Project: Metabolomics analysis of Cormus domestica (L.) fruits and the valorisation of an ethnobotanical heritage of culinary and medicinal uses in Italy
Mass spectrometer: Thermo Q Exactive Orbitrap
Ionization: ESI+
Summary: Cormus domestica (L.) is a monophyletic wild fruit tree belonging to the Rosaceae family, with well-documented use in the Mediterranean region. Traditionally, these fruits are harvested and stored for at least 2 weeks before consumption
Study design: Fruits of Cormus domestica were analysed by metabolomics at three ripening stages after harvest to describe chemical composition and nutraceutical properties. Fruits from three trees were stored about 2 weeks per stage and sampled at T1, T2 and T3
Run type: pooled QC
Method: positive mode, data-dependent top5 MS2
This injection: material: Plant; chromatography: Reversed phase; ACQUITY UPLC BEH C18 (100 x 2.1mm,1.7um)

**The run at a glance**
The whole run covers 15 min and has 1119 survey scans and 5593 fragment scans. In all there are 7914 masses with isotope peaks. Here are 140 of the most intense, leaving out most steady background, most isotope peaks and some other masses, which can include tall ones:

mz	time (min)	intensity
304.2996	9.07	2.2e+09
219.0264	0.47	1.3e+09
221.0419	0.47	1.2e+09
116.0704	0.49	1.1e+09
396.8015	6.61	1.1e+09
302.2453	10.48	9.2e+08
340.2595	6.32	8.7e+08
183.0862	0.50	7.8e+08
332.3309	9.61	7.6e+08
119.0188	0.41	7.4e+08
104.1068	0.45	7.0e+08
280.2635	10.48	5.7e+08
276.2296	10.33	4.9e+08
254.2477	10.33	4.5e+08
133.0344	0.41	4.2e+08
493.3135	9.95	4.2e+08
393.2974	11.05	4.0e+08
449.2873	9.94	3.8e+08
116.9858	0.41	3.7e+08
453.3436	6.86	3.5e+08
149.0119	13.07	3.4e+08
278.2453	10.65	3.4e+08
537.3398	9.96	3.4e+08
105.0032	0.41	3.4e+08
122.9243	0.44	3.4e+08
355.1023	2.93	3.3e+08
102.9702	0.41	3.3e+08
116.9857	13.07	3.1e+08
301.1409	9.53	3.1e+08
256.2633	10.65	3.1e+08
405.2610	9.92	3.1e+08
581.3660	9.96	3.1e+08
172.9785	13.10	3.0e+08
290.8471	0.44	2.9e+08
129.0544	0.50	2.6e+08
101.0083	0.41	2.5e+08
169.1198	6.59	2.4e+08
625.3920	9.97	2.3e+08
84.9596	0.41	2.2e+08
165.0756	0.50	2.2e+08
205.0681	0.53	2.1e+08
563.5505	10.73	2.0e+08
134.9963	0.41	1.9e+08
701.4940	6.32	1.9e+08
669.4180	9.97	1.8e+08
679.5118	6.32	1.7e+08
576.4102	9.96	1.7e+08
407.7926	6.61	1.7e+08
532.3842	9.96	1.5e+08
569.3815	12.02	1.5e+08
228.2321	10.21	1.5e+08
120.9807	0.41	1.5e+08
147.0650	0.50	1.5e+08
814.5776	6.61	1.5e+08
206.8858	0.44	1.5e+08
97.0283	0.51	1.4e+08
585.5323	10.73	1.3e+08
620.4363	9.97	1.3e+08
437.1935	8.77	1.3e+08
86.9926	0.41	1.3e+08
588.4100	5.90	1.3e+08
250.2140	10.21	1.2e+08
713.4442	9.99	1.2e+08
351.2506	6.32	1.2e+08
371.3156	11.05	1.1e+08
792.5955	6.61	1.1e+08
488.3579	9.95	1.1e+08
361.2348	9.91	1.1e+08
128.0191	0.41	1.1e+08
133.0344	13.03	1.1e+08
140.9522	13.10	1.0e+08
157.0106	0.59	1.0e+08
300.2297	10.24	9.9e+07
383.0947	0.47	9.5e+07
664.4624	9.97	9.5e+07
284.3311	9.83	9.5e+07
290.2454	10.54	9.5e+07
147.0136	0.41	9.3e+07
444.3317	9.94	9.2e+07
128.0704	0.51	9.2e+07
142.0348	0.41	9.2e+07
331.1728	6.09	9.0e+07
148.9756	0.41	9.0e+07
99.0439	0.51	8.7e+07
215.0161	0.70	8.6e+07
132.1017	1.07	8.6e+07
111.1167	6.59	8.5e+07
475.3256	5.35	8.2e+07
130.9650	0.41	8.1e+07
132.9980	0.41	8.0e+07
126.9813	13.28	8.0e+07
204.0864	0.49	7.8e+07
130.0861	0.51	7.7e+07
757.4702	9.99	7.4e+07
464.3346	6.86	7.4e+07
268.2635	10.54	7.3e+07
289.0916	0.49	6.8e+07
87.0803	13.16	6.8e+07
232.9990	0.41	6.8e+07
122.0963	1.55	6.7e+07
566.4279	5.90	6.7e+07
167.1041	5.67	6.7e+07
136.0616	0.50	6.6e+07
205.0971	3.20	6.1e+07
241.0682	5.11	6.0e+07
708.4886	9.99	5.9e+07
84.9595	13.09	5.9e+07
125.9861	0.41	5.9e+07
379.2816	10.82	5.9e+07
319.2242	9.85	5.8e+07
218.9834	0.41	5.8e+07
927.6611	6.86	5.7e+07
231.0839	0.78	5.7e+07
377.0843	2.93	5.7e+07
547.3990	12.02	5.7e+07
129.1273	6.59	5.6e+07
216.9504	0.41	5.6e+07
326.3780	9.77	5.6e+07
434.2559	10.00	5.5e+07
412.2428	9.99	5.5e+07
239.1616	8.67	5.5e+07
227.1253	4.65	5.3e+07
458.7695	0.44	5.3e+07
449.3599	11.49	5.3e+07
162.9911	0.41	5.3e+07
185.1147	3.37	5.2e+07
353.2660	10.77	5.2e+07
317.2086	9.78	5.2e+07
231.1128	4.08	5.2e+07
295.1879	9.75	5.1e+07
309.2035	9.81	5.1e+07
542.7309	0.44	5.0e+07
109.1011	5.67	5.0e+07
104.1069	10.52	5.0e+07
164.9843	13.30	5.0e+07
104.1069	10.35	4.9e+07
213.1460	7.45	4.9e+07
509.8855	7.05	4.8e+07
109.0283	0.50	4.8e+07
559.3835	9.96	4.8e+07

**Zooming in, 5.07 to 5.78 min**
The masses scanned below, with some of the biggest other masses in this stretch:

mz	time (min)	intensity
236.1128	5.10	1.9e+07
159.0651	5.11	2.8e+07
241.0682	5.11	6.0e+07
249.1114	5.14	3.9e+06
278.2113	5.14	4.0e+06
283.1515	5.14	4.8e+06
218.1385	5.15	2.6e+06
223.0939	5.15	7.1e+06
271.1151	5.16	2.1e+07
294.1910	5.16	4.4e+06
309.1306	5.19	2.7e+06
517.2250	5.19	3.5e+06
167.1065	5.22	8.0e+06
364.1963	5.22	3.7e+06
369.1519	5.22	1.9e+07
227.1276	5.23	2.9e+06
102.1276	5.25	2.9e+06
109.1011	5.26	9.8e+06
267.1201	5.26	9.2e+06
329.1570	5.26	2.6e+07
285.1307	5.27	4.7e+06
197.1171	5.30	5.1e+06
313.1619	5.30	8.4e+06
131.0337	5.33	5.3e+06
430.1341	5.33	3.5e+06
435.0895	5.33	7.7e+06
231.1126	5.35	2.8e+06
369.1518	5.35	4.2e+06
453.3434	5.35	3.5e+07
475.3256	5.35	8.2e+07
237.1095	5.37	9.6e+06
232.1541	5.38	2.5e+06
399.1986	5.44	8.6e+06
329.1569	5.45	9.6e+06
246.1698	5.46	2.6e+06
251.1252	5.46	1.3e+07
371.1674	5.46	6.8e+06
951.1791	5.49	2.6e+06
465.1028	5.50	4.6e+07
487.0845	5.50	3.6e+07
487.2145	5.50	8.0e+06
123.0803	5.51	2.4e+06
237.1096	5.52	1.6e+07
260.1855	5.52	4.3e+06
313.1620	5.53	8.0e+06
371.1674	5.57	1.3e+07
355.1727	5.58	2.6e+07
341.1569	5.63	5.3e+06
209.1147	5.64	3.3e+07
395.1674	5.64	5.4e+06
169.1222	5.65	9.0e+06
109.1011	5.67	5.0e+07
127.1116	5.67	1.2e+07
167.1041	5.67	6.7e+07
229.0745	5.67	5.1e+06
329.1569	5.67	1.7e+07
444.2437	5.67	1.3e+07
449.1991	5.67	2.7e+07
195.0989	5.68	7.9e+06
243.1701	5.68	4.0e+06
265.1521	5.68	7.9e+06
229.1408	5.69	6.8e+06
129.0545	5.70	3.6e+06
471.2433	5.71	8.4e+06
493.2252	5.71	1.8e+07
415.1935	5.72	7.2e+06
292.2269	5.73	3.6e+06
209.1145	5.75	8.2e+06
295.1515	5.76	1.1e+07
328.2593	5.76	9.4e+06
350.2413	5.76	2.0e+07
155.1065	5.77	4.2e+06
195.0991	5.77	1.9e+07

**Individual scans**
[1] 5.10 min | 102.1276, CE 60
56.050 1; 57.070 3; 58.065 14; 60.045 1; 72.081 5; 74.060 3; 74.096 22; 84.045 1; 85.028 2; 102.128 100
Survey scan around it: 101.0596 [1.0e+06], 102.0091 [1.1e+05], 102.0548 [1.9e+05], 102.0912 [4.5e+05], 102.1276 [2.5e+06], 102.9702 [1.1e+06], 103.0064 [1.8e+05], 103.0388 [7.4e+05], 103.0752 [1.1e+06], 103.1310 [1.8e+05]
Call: Composition C6H16N+; not identified further. Likely class: Organonitrogen compounds.
Peak formulas, by exact mass: 57.070 C4H9+; 58.065 C3H8N+; 72.081 C4H10N+; 74.096 C4H12N+; 102.128 C6H16N+ (precursor)

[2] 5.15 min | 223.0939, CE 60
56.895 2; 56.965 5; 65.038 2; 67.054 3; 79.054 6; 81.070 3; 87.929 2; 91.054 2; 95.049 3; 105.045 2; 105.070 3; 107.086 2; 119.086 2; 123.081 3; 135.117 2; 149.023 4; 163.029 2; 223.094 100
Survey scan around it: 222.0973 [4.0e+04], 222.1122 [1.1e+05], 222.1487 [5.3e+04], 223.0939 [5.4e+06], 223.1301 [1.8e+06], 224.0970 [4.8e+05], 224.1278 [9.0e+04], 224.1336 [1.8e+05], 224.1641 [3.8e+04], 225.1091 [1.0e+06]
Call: Likely formula C10H16O4 ([M+Na]+, ion C10H16NaO4+). Another ion of the same compound would help confirm this.
Peak formulas, by exact mass: 65.038 C5H5+; 67.054 C5H7+; 79.054 C6H7+; 81.070 C6H9+; 91.054 C7H7+; 95.049 C6H7O+; 105.070 C8H9+; 107.086 C8H11+; 119.086 C9H11+; 123.081 C8H11O+; 223.094 C10H16NaO4+ (precursor)

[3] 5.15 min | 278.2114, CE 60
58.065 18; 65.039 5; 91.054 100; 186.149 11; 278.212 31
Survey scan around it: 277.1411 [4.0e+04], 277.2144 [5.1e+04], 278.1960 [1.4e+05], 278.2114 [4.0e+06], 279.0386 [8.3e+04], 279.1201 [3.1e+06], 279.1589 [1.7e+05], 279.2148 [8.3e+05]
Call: Likely formula C17H28NO2 ([M]+, ion C17H28NO2+). Likely class: Benzene and substituted derivatives.
Structure candidates for C17H28NO2 [M]+, most likely first: C[N+](C)(CCCCCCCC(=O)O)Cc1ccccc1 (in silico), p=0.24; none of these, p=0.76
Peak formulas, by exact mass: 58.065 C3H8N+; 65.039 C5H5+; 91.054 C7H7+; 186.149 C10H20NO2+; 278.212 C17H28NO2+ (precursor)

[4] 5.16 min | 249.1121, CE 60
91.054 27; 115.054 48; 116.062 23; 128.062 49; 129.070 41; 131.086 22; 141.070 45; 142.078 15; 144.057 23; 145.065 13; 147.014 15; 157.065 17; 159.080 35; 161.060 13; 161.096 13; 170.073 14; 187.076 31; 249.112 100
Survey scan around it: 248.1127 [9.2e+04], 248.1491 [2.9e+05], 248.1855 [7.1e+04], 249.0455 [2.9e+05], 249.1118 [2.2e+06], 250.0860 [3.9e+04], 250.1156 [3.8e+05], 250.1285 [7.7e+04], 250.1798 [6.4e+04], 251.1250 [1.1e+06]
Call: Composition C14H17O4+; not identified further.
Peak formulas, by exact mass: 91.054 C7H7+; 115.054 C9H7+; 116.062 C9H8+•; 128.062 C10H8+•; 129.070 C10H9+; 131.086 C10H11+; 141.070 C11H9+; 142.078 C11H10+•; 144.057 C10H8O+•; 145.065 C10H9O+; 157.065 C11H9O+; 159.080 C11H11O+; 161.060 C10H9O2+; 161.096 C11H13O+; 170.073 C12H10O+•; 187.076 C12H11O2+; 249.112 C14H17O4+ (precursor)

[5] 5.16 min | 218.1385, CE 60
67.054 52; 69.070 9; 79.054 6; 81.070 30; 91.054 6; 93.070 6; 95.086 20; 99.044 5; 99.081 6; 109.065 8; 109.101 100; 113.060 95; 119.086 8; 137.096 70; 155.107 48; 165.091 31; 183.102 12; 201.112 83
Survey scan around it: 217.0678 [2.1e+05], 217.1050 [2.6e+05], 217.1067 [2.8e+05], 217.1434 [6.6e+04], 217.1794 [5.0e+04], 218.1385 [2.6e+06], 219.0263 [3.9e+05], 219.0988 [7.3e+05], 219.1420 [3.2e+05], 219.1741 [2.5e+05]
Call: Comes out with scan 2, and the two masses fit one molecule, C10H16O4, as [M+Na]+ there and [M+NH4]+ here. So this ion is probably C10H20NO4+.
Peak formulas, by exact mass: 67.054 C5H7+; 69.070 C5H9+; 79.054 C6H7+; 81.070 C6H9+; 91.054 C7H7+; 93.070 C7H9+; 95.086 C7H11+; 99.044 C5H7O2+; 99.081 C6H11O+; 109.065 C7H9O+; 109.101 C8H13+; 113.060 C6H9O2+; 119.086 C9H11+; 137.096 C9H13O+; 155.107 C9H15O2+; 165.091 C10H13O2+; 183.102 C10H15O3+; 201.112 C10H17O4+

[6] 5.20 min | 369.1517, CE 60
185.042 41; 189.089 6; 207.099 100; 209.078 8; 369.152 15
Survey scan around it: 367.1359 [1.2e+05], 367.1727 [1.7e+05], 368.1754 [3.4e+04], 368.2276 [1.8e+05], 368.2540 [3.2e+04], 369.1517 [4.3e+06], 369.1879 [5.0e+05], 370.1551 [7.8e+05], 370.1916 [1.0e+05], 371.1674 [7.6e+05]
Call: Likely formula C16H26O8 ([M+Na]+, ion C16H26NaO8+).
Peak formulas, by exact mass: 185.042 C6H10NaO5+; 189.089 C10H14NaO2+; 207.099 C10H16NaO3+; 209.078 C9H14NaO4+; 369.152 C16H26NaO8+ (precursor)

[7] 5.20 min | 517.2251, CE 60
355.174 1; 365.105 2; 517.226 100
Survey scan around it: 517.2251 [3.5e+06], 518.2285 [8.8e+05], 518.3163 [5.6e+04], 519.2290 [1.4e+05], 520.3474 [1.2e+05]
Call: Composition C22H38NaO12+; not identified further.
Peak formulas, by exact mass: 365.105 C12H22NaO11+; 517.226 C22H38NaO12+ (precursor)

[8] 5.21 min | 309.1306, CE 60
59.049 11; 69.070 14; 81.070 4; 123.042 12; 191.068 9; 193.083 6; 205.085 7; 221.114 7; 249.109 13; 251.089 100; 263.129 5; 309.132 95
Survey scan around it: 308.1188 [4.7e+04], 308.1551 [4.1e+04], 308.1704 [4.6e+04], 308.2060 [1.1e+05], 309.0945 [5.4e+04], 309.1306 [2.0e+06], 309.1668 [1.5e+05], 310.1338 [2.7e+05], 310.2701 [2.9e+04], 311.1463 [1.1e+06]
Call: Likely formula C14H22O6 ([M+Na]+, ion C14H22NaO6+).
Peak formulas, by exact mass: 59.049 C3H7O+; 69.070 C5H9+; 123.042 C5H8NaO2+; 191.068 C9H12NaO3+; 193.083 C9H14NaO3+; 205.085 C10H14NaO3+; 221.114 C11H18NaO3+; 249.109 C12H18NaO4+; 251.089 C11H16NaO5+; 309.132 C14H22NaO6+ (precursor)

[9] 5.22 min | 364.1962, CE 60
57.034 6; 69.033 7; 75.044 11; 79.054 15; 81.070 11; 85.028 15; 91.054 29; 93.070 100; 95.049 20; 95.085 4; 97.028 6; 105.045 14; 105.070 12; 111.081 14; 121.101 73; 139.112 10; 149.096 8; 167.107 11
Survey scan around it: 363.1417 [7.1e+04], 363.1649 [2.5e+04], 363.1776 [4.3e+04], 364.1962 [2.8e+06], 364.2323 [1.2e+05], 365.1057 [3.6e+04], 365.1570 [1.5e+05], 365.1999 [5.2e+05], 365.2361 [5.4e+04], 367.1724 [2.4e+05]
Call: Elutes with scan 6, and together they fit one molecule, C16H26O8, as [M+Na]+ there and [M+NH4]+ here. Putatively [(2S,3R,4S,5S,6R)-3,4,5-trihydroxy-6-(hydroxymethyl)oxan-2-yl] (2E,6E)-8-hydroxy-2,6-dimethylocta-2,6-dienoate (C16H26O8, [M+NH4]+): CC(=CCO)CCC=C(C)C(=O)OC1OC(CO)C(O)C(O)C1O A positional isomer or stereoisomer could give the same spectrum. Class: Lipids and lipid-like molecules / Prenol lipids.
Peak formulas, by exact mass: 57.034 C3H5O+; 69.033 C4H5O+; 75.044 C3H7O2+; 79.054 C6H7+; 81.070 C6H9+; 85.028 C4H5O2+; 91.054 C7H7+; 93.070 C7H9+; 95.049 C6H7O+; 95.085 C7H11+; 97.028 C5H5O2+; 105.070 C8H9+; 111.081 C7H11O+; 121.101 C9H13+; 139.112 C9H15O+; 149.096 C10H13O+

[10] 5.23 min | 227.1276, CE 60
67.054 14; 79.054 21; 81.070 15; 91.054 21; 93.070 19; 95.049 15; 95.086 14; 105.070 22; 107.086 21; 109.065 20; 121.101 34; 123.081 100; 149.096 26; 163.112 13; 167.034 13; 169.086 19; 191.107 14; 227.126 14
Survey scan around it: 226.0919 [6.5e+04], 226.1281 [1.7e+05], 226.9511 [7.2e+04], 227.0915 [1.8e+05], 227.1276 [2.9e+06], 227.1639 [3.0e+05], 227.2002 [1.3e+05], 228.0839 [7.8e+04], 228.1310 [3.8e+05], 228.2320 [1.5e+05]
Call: Likely formula C12H18O4 ([M+H]+, ion C12H19O4+).
Peak formulas, by exact mass: 67.054 C5H7+; 79.054 C6H7+; 81.070 C6H9+; 91.054 C7H7+; 93.070 C7H9+; 95.049 C6H7O+; 95.086 C7H11+; 105.070 C8H9+; 107.086 C8H11+; 109.065 C7H9O+; 121.101 C9H13+; 123.081 C8H11O+; 149.096 C10H13O+; 163.112 C11H15O+; 169.086 C9H13O3+; 191.107 C12H15O2+; 227.126 C12H19O4+ (precursor)

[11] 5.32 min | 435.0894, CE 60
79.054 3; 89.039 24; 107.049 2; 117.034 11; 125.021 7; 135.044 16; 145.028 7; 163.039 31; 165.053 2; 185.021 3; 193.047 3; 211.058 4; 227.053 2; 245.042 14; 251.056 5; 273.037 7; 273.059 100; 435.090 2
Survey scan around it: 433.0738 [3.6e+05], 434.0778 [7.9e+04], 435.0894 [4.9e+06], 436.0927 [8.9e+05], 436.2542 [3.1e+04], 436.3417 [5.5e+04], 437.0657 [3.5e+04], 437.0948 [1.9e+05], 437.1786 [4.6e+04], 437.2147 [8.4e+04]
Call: Likely formula C18H20O11 ([M+Na]+, ion C18H20NaO11+).
Peak formulas, by exact mass: 89.039 C7H5+; 117.034 C8H5O+; 125.021 C4H6NaO3+; 135.044 C8H7O2+; 145.028 C9H5O2+; 163.039 C9H7O3+; 211.058 C8H12NaO5+; 245.042 C11H10NaO5+; 251.056 C12H11O6+; 273.037 C12H10NaO6+; 273.059 C9H14NaO8+; 435.090 C18H20NaO11+ (precursor)

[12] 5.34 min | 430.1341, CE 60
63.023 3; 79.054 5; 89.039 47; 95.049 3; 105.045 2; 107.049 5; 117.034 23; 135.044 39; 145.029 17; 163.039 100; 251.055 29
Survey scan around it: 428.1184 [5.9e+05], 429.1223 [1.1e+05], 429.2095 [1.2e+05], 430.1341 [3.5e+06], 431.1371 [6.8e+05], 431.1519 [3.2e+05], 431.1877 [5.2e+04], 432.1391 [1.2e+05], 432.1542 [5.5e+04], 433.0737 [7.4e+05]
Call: Elutes with scan 11, and together they fit one molecule, C18H20O11, as [M+Na]+ there and [M+NH4]+ here. So this ion is probably C18H24NO11+.
Peak formulas, by exact mass: 63.023 C5H3+; 79.054 C6H7+; 89.039 C7H5+; 95.049 C6H7O+; 107.049 C7H7O+; 117.034 C8H5O+; 135.044 C8H7O2+; 145.029 C9H5O2+; 163.039 C9H7O3+

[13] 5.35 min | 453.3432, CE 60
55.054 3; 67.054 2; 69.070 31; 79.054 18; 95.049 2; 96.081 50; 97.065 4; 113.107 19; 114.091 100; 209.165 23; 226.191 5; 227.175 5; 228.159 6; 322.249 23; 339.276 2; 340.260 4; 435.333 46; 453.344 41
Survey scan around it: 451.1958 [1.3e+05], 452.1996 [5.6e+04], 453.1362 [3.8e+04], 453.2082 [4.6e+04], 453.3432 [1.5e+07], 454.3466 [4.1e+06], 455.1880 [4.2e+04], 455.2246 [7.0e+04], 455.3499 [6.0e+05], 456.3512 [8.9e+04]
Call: Composition C24H45N4O4+; not identified further. Likely class: Lactams.
Peak formulas, by exact mass: 69.070 C5H9+; 79.054 C6H7+; 96.081 C6H10N+; 97.065 C6H9O+; 113.107 C6H13N2+; 114.091 C6H12NO+; 209.165 C12H21N2O+; 226.191 C12H24N3O+; 227.175 C12H23N2O2+; 228.159 C12H22NO3+; 322.249 C18H32N3O2+; 340.260 C18H34N3O3+; 435.333 C24H43N4O3+; 453.344 C24H45N4O4+ (precursor)

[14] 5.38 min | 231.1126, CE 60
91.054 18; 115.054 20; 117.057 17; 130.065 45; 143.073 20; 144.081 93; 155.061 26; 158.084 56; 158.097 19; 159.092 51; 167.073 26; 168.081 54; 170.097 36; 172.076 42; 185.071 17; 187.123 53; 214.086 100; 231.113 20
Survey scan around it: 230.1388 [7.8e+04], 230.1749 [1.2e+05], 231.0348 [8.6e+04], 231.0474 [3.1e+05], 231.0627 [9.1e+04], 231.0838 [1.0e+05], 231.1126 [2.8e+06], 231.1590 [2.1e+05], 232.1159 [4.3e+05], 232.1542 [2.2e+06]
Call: Likely formula C13H14N2O2 ([M+H]+, ion C13H15N2O2+).
Peak formulas, by exact mass: 91.054 C7H7+; 115.054 C9H7+; 117.057 C8H7N+•; 130.065 C9H8N+; 143.073 C10H9N+•; 144.081 C10H10N+; 155.061 C10H7N2+; 158.084 C10H10N2+•; 158.097 C11H12N+; 159.092 C10H11N2+; 167.073 C12H9N+•; 168.081 C12H10N+; 170.097 C12H12N+; 172.076 C11H10NO+; 185.071 C11H9N2O+; 187.123 C12H15N2+; 214.086 C13H12NO2+; 231.113 C13H15N2O2+ (precursor)

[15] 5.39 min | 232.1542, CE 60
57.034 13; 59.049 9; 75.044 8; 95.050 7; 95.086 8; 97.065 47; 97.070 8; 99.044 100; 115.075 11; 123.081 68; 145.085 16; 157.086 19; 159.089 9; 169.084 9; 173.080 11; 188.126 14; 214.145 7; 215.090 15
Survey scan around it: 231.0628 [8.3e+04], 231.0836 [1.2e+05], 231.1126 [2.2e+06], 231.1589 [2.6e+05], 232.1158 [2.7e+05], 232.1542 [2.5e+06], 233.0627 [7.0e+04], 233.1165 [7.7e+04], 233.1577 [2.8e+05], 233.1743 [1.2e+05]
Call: Likely formula C11H18O4 ([M+NH4]+, ion C11H22NO4+).
Peak formulas, by exact mass: 57.034 C3H5O+; 59.049 C3H7O+; 75.044 C3H7O2+; 95.050 C6H7O+; 95.086 C7H11+; 97.065 C6H9O+; 99.044 C5H7O2+; 115.075 C6H11O2+; 123.081 C8H11O+; 157.086 C8H13O3+

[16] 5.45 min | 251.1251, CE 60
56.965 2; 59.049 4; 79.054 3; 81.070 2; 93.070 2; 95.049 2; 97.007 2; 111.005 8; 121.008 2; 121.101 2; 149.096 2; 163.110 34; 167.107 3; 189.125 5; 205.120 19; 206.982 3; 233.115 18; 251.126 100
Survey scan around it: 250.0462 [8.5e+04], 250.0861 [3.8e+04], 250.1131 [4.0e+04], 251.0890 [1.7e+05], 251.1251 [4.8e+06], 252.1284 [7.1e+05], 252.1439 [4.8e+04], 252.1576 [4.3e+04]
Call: Likely formula C12H20O4 ([M+Na]+, ion C12H20NaO4+).
Peak formulas, by exact mass: 59.049 C3H7O+; 79.054 C6H7+; 81.070 C6H9+; 93.070 C7H9+; 95.049 C6H7O+; 111.005 C3H4NaO3+; 121.101 C9H13+; 149.096 C10H13O+; 163.110 C9H16NaO+; 167.107 C10H15O2+; 189.125 C11H18NaO+; 205.120 C11H18NaO2+; 233.115 C12H18NaO3+; 251.126 C12H20NaO4+ (precursor)

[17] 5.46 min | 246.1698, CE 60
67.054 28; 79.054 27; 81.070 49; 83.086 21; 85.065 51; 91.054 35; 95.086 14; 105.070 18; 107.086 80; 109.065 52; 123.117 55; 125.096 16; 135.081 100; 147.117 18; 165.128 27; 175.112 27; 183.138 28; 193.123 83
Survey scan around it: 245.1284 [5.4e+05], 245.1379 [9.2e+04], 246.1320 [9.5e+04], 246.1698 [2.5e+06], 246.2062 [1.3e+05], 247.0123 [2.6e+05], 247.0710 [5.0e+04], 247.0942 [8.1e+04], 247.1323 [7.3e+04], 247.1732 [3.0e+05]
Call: Elutes with scan 16, and the two masses fit one molecule, C12H20O4, as [M+Na]+ there and [M+NH4]+ here. So this ion is probably C12H24NO4+.
Peak formulas, by exact mass: 67.054 C5H7+; 79.054 C6H7+; 81.070 C6H9+; 83.086 C6H11+; 85.065 C5H9O+; 91.054 C7H7+; 95.086 C7H11+; 105.070 C8H9+; 107.086 C8H11+; 109.065 C7H9O+; 123.117 C9H15+; 125.096 C8H13O+; 135.081 C9H11O+; 147.117 C11H15+; 165.128 C11H17O+; 175.112 C12H15O+; 183.138 C11H19O2+; 193.123 C12H17O2+

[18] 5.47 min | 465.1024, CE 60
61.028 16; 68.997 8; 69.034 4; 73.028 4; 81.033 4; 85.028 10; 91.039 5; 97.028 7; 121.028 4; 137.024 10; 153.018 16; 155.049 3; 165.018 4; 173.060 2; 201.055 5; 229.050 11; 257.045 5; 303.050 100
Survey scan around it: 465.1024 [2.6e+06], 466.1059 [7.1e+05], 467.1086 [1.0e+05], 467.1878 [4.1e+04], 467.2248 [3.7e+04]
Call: C21H20O12, seen as [M+H]+. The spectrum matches Hyperoside, O=c1c(OC2OC(CO)C(O)C(O)C2O)c(-c2ccc(O)c(O)c2)oc2cc(O)cc(O)c12 (MSI level 2). Isomers are not excluded. Belongs to Phenylpropanoids and polyketides > Flavonoids.
Peak formulas, by exact mass: 61.028 C2H5O2+; 68.997 C3HO2+; 69.034 C4H5O+; 73.028 C3H5O2+; 81.033 C5H5O+; 85.028 C4H5O2+; 91.039 C3H7O3+; 97.028 C5H5O2+; 121.028 C7H5O2+; 137.024 C7H5O3+; 153.018 C7H5O4+; 155.049 C11H7O+; 165.018 C8H5O4+; 173.060 C11H9O2+; 201.055 C12H9O3+; 229.050 C13H9O4+; 257.045 C14H9O5+; 303.050 C15H11O7+

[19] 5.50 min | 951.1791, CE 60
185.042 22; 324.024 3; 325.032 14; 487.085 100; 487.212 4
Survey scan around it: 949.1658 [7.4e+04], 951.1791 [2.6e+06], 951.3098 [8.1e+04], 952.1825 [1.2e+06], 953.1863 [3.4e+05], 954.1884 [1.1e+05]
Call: Comes out with scan 18, and the two masses fit one molecule, C21H20O12, as [M+H]+ there and [2M+Na]+ here. So this ion is probably C42H40NaO24+.
Peak formulas, by exact mass: 185.042 C6H10NaO5+; 325.032 C15H10NaO7+; 487.085 C21H20NaO12+; 487.212 C30H31O6+

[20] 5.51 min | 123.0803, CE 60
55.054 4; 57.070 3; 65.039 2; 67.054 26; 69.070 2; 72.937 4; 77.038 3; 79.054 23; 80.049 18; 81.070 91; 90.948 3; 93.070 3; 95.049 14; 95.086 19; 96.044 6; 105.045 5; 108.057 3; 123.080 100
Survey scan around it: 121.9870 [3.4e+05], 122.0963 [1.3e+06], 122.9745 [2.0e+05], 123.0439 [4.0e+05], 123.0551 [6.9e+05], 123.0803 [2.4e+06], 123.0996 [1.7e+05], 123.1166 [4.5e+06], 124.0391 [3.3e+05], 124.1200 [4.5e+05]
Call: Likely formula C8H10O ([M+H]+, ion C8H11O+).
Structure candidates for C8H10O [M+H]+, most likely first: 4-Ethylphenol, CCc1ccc(O)cc1, p=0.14; 1-Phenylethanol, CC(O)c1ccccc1, p=0.07; 2-Ethylphenol, CCc1ccccc1O, p=0.04; 2-Methylbenzyl alcohol, Cc1ccccc1CO, p=0.03; none of these, p=0.72
Peak formulas, by exact mass: 55.054 C4H7+; 67.054 C5H7+; 79.054 C6H7+; 81.070 C6H9+; 95.049 C6H7O+; 95.086 C7H11+; 123.080 C8H11O+ (precursor)

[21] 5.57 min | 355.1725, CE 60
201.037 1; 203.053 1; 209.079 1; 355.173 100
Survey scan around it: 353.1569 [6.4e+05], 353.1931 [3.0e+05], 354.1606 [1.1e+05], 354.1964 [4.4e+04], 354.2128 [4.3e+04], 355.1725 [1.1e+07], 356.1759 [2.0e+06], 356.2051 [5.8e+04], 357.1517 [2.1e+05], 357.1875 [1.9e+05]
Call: Composition C16H28NaO7+; not identified further.
Peak formulas, by exact mass: 201.037 C6H10NaO6+; 203.053 C6H12NaO6+; 209.079 C9H14NaO4+; 355.173 C16H28NaO7+ (precursor)

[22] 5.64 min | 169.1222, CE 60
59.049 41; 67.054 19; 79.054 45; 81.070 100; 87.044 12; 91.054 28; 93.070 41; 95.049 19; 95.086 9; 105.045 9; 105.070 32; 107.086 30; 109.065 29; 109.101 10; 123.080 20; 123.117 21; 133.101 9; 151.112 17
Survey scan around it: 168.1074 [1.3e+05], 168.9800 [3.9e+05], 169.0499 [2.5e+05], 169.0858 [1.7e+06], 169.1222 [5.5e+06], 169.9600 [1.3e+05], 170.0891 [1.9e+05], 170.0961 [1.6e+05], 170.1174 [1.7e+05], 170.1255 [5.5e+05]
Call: Composition C10H17O2+; not identified further.
Peak formulas, by exact mass: 59.049 C3H7O+; 67.054 C5H7+; 79.054 C6H7+; 81.070 C6H9+; 87.044 C4H7O2+; 91.054 C7H7+; 93.070 C7H9+; 95.049 C6H7O+; 95.086 C7H11+; 105.070 C8H9+; 107.086 C8H11+; 109.065 C7H9O+; 109.101 C8H13+; 123.080 C8H11O+; 123.117 C9H15+; 133.101 C10H13+; 151.112 C10H15O+

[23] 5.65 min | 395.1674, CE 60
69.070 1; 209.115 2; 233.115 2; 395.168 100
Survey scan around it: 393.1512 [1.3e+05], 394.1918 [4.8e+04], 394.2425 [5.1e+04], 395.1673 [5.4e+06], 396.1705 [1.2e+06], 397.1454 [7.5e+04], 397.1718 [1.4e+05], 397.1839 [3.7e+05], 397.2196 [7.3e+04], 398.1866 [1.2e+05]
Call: Composition C18H28NaO8+; not identified further.
Peak formulas, by exact mass: 69.070 C5H9+; 209.115 C10H18NaO3+; 233.115 C12H18NaO3+; 395.168 C18H28NaO8+ (precursor)

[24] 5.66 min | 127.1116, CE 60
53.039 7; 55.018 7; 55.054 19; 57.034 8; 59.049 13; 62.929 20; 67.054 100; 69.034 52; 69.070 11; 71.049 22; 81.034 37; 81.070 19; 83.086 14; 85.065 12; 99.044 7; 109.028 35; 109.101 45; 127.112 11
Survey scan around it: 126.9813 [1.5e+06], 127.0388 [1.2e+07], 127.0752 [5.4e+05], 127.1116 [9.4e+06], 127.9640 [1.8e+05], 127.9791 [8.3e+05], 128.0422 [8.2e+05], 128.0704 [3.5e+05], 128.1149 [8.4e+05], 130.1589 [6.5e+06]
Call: Composition C8H15O+; not identified further.
Peak formulas, by exact mass: 53.039 C4H5+; 55.018 C3H3O+; 55.054 C4H7+; 57.034 C3H5O+; 59.049 C3H7O+; 67.054 C5H7+; 69.034 C4H5O+; 69.070 C5H9+; 71.049 C4H7O+; 81.070 C6H9+; 83.086 C6H11+; 85.065 C5H9O+; 109.101 C8H13+; 127.112 C8H15O+ (precursor)

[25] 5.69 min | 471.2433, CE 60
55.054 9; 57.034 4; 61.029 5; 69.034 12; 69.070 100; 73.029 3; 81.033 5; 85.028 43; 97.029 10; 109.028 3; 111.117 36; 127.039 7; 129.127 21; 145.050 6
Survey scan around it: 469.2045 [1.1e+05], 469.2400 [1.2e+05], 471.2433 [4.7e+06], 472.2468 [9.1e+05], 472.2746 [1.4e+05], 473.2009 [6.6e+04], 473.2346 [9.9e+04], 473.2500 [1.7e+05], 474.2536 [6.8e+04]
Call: [M+H]+ of C20H38O12; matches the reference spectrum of C1(O)C(OC2C(OCCC(O)CCC(C)C)OC(CO)C(O)C2O)OC(CO)C(O)C1O. No standard was run, so an isomer is possible. Belongs to Fatty Acyls.
Peak formulas, by exact mass: 55.054 C4H7+; 57.034 C3H5O+; 61.029 C2H5O2+; 69.034 C4H5O+; 69.070 C5H9+; 73.029 C3H5O2+; 81.033 C5H5O+; 85.028 C4H5O2+; 97.029 C5H5O2+; 109.028 C6H5O2+; 111.117 C8H15+; 127.039 C6H7O3+; 129.127 C8H17O+

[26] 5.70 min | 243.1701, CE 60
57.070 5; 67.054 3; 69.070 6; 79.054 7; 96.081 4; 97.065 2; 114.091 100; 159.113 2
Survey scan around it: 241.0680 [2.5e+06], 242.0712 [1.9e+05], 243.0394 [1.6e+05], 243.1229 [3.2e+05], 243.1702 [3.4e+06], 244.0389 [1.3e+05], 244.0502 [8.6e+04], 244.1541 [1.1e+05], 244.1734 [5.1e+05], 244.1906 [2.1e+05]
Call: Likely formula C12H22N2O3 ([M+H]+, ion C12H23N2O3+). Likely class: Fatty Acyls.
Peak formulas, by exact mass: 57.070 C4H9+; 69.070 C5H9+; 79.054 C6H7+; 114.091 C6H12NO+

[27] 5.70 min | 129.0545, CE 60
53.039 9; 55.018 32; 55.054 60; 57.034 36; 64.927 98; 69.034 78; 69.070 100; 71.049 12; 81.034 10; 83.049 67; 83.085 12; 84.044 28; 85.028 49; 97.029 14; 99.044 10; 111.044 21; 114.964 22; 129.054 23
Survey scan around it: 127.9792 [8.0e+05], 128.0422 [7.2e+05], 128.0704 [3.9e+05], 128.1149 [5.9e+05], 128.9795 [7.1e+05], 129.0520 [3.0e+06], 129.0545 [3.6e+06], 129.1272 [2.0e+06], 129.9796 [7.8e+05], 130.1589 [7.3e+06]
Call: Composition C6H9O3+; not identified further.
Structure candidates, most likely first: Isosorbide, OC1COC2C(O)COC12 as [M+H-H2O]+, p=0.08; 2-ethynyloxolane-3,4-diol, C#CC1OCC(O)C1O as [M+H]+, p=0.07; 2,3,3a,6a-tetrahydrofuro[3,2-b]furan-3-ol, OC1COC2C=COC12 as [M+H]+, p=0.07; none of these, p=0.78
Peak formulas, by exact mass: 53.039 C4H5+; 55.018 C3H3O+; 55.054 C4H7+; 57.034 C3H5O+; 69.034 C4H5O+; 71.049 C4H7O+; 81.034 C5H5O+; 83.049 C5H7O+; 85.028 C4H5O2+; 97.029 C5H5O2+; 99.044 C5H7O2+; 111.044 C6H7O2+; 129.054 C6H9O3+ (precursor)

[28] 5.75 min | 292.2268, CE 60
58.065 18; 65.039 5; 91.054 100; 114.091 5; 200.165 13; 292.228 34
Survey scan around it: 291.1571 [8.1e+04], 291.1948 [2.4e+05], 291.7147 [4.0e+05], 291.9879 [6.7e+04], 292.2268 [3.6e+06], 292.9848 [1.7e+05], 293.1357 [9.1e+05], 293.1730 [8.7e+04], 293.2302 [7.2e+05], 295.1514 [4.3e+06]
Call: Likely formula C18H30NO2 ([M]+, ion C18H30NO2+). Likely class: Benzene and substituted derivatives.
Structure candidates for C18H30NO2 [M]+, most likely first: C[N+](C)(CCCCCCCCC(=O)O)Cc1ccccc1 (in silico), p=0.13; none of these, p=0.87
Peak formulas, by exact mass: 58.065 C3H8N+; 65.039 C5H5+; 91.054 C7H7+; 114.091 C6H12NO+; 200.165 C11H22NO2+; 292.228 C18H30NO2+ (precursor)

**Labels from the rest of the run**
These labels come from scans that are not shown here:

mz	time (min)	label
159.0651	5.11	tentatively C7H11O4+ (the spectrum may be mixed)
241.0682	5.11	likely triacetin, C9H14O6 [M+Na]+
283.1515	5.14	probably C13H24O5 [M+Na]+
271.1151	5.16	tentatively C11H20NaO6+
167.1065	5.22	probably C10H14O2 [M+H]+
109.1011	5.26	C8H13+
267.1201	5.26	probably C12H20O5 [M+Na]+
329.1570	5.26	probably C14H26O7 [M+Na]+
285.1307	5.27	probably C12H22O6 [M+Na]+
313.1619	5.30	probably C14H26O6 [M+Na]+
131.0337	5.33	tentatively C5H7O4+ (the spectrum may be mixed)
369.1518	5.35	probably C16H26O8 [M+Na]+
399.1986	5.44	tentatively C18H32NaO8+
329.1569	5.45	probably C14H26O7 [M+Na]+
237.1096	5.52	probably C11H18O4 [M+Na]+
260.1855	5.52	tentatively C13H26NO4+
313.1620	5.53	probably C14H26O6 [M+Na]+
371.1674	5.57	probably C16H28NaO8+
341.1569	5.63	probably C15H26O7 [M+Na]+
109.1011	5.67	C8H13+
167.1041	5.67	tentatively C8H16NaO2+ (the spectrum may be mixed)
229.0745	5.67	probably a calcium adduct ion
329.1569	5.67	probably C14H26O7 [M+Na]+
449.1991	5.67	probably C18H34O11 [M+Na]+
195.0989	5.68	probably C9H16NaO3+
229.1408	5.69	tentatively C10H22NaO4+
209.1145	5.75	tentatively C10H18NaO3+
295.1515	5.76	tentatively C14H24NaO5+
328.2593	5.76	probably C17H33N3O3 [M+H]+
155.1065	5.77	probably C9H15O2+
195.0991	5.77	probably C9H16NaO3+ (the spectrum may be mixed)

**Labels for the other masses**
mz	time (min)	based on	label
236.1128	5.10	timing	probably [M+NH4]+ of the molecule that gives 241.0682 (likely triacetin)
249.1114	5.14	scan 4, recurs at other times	C14H17O4+ (perhaps background, or a peak's tail)
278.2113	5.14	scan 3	probably C17H28NO2 [M]+
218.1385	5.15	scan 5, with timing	probably [M+NH4]+ of the molecule that gives 223.0939 (C10H16O4)
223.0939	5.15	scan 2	probably C10H16O4 [M+Na]+
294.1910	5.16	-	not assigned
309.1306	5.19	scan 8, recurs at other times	probably C14H22O6 [M+Na]+ (perhaps background, or a peak's tail)
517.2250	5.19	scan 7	C22H38NaO12+
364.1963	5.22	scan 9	putatively [(2S,3R,4S,5S,6R)-3,4,5-trihydroxy-6-(hydroxymethyl)oxan-2-yl] (2E,6E)-8-hydroxy-2,6-dimethylocta-2,6-dienoate or an isomer, C16H26O8 [M+NH4]+
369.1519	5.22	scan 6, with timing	probably [M+Na]+ of the molecule that gives 364.1963 (C16H26O8)
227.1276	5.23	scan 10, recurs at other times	probably C12H18O4 [M+H]+ (perhaps background, or a peak's tail)
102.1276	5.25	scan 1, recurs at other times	C6H16N+ (perhaps background, or a peak's tail)
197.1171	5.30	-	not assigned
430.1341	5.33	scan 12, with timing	probably [M+NH4]+ of the molecule that gives 435.0895 (C18H20O11)
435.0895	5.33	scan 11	probably C18H20O11 [M+Na]+
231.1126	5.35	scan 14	probably C13H14N2O2 [M+H]+
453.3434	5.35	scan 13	C24H45N4O4+
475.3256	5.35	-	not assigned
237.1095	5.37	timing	probably [M+Na]+ of the molecule that gives 232.1541 (C11H18O4)
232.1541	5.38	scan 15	probably C11H18O4 [M+NH4]+
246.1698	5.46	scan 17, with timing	probably [M+NH4]+ of the molecule that gives 251.1252 (C12H20O4)
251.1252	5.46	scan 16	probably C12H20O4 [M+Na]+
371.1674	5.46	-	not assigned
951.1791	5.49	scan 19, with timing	probably [2M+Na]+ of the molecule that gives 465.1028 (putatively Hyperoside or an isomer)
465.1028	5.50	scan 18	putatively Hyperoside or an isomer, C21H20O12 [M+H]+
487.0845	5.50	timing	probably [M+Na]+ of the molecule that gives 465.1028 (putatively Hyperoside or an isomer)
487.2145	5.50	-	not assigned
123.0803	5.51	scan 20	probably C8H10O [M+H]+
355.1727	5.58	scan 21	C16H28NaO7+
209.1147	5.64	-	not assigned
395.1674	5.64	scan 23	C18H28NaO8+
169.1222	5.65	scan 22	C10H17O2+
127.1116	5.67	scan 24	C8H15O+
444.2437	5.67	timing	probably [M+NH4]+ of the molecule that gives 449.1991 (C18H34O11)
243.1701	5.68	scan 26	probably C12H22N2O3 [M+H]+
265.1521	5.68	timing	probably [M+Na]+ of the molecule that gives 243.1701 (C12H22N2O3)
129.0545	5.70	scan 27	C6H9O3+
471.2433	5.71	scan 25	putatively CC(C)CCC(O)CCOC1OC(CO)C(O)C(O)C1OC1OC(CO)C(O)C(O)C1O or an isomer, C20H38O12 [M+H]+
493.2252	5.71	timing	probably [M+Na]+ of the molecule that gives 471.2433 (C20H38O12)
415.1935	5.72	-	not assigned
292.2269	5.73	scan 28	probably C18H30NO2 [M]+
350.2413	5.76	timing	probably [M+Na]+ of the molecule that gives 328.2593 (C17H33N3O3)

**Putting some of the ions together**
- At 5.11 min, 2 masses probably come from one molecule, likely triacetin (C9H14O6): 241.0682 [M+Na]+ and 236.1128 [M+NH4]+.
- At 5.15 min, 2 masses probably come from one molecule, C10H16O4: 223.0939 [M+Na]+ and 218.1385 [M+NH4]+.
- At 5.22 min, 2 masses probably come from one molecule, putatively [(2S,3R,4S,5S,6R)-3,4,5-trihydroxy-6-(hydroxymethyl)oxan-2-yl] (2E,6E)-8-hydroxy-2,6-dimethylocta-2,6-dienoate or an isomer (C16H26O8): 364.1963 [M+NH4]+ and 369.1519 [M+Na]+.
- At 5.33 min, 2 masses probably come from one molecule, C18H20O11: 435.0895 [M+Na]+ and 430.1341 [M+NH4]+.
- At 5.38 min, 2 masses probably come from one molecule, C11H18O4: 232.1541 [M+NH4]+ and 237.1095 [M+Na]+.
- At 5.46 min, 2 masses probably come from one molecule, C12H20O4: 251.1252 [M+Na]+ and 246.1698 [M+NH4]+.
- At 5.50 min, 3 masses probably come from one molecule, putatively Hyperoside or an isomer (C21H20O12): 465.1028 [M+H]+, 487.0845 [M+Na]+ and 951.1791 [2M+Na]+.
- At 5.67 min, 2 masses probably come from one molecule, C18H34O11: 449.1991 [M+Na]+ and 444.2437 [M+NH4]+.
- At 5.68 min, 2 masses probably come from one molecule, C12H22N2O3: 243.1701 [M+H]+ and 265.1521 [M+Na]+.
- At 5.71 min, 2 masses probably come from one molecule, putatively CC(C)CCC(O)CCOC1OC(CO)C(O)C(O)C1OC1OC(CO)C(O)C(O)C1O or an isomer (C20H38O12): 471.2433 [M+H]+ and 493.2252 [M+Na]+.
- At 5.76 min, 2 masses probably come from one molecule, C17H33N3O3: 328.2593 [M+H]+ and 350.2413 [M+Na]+.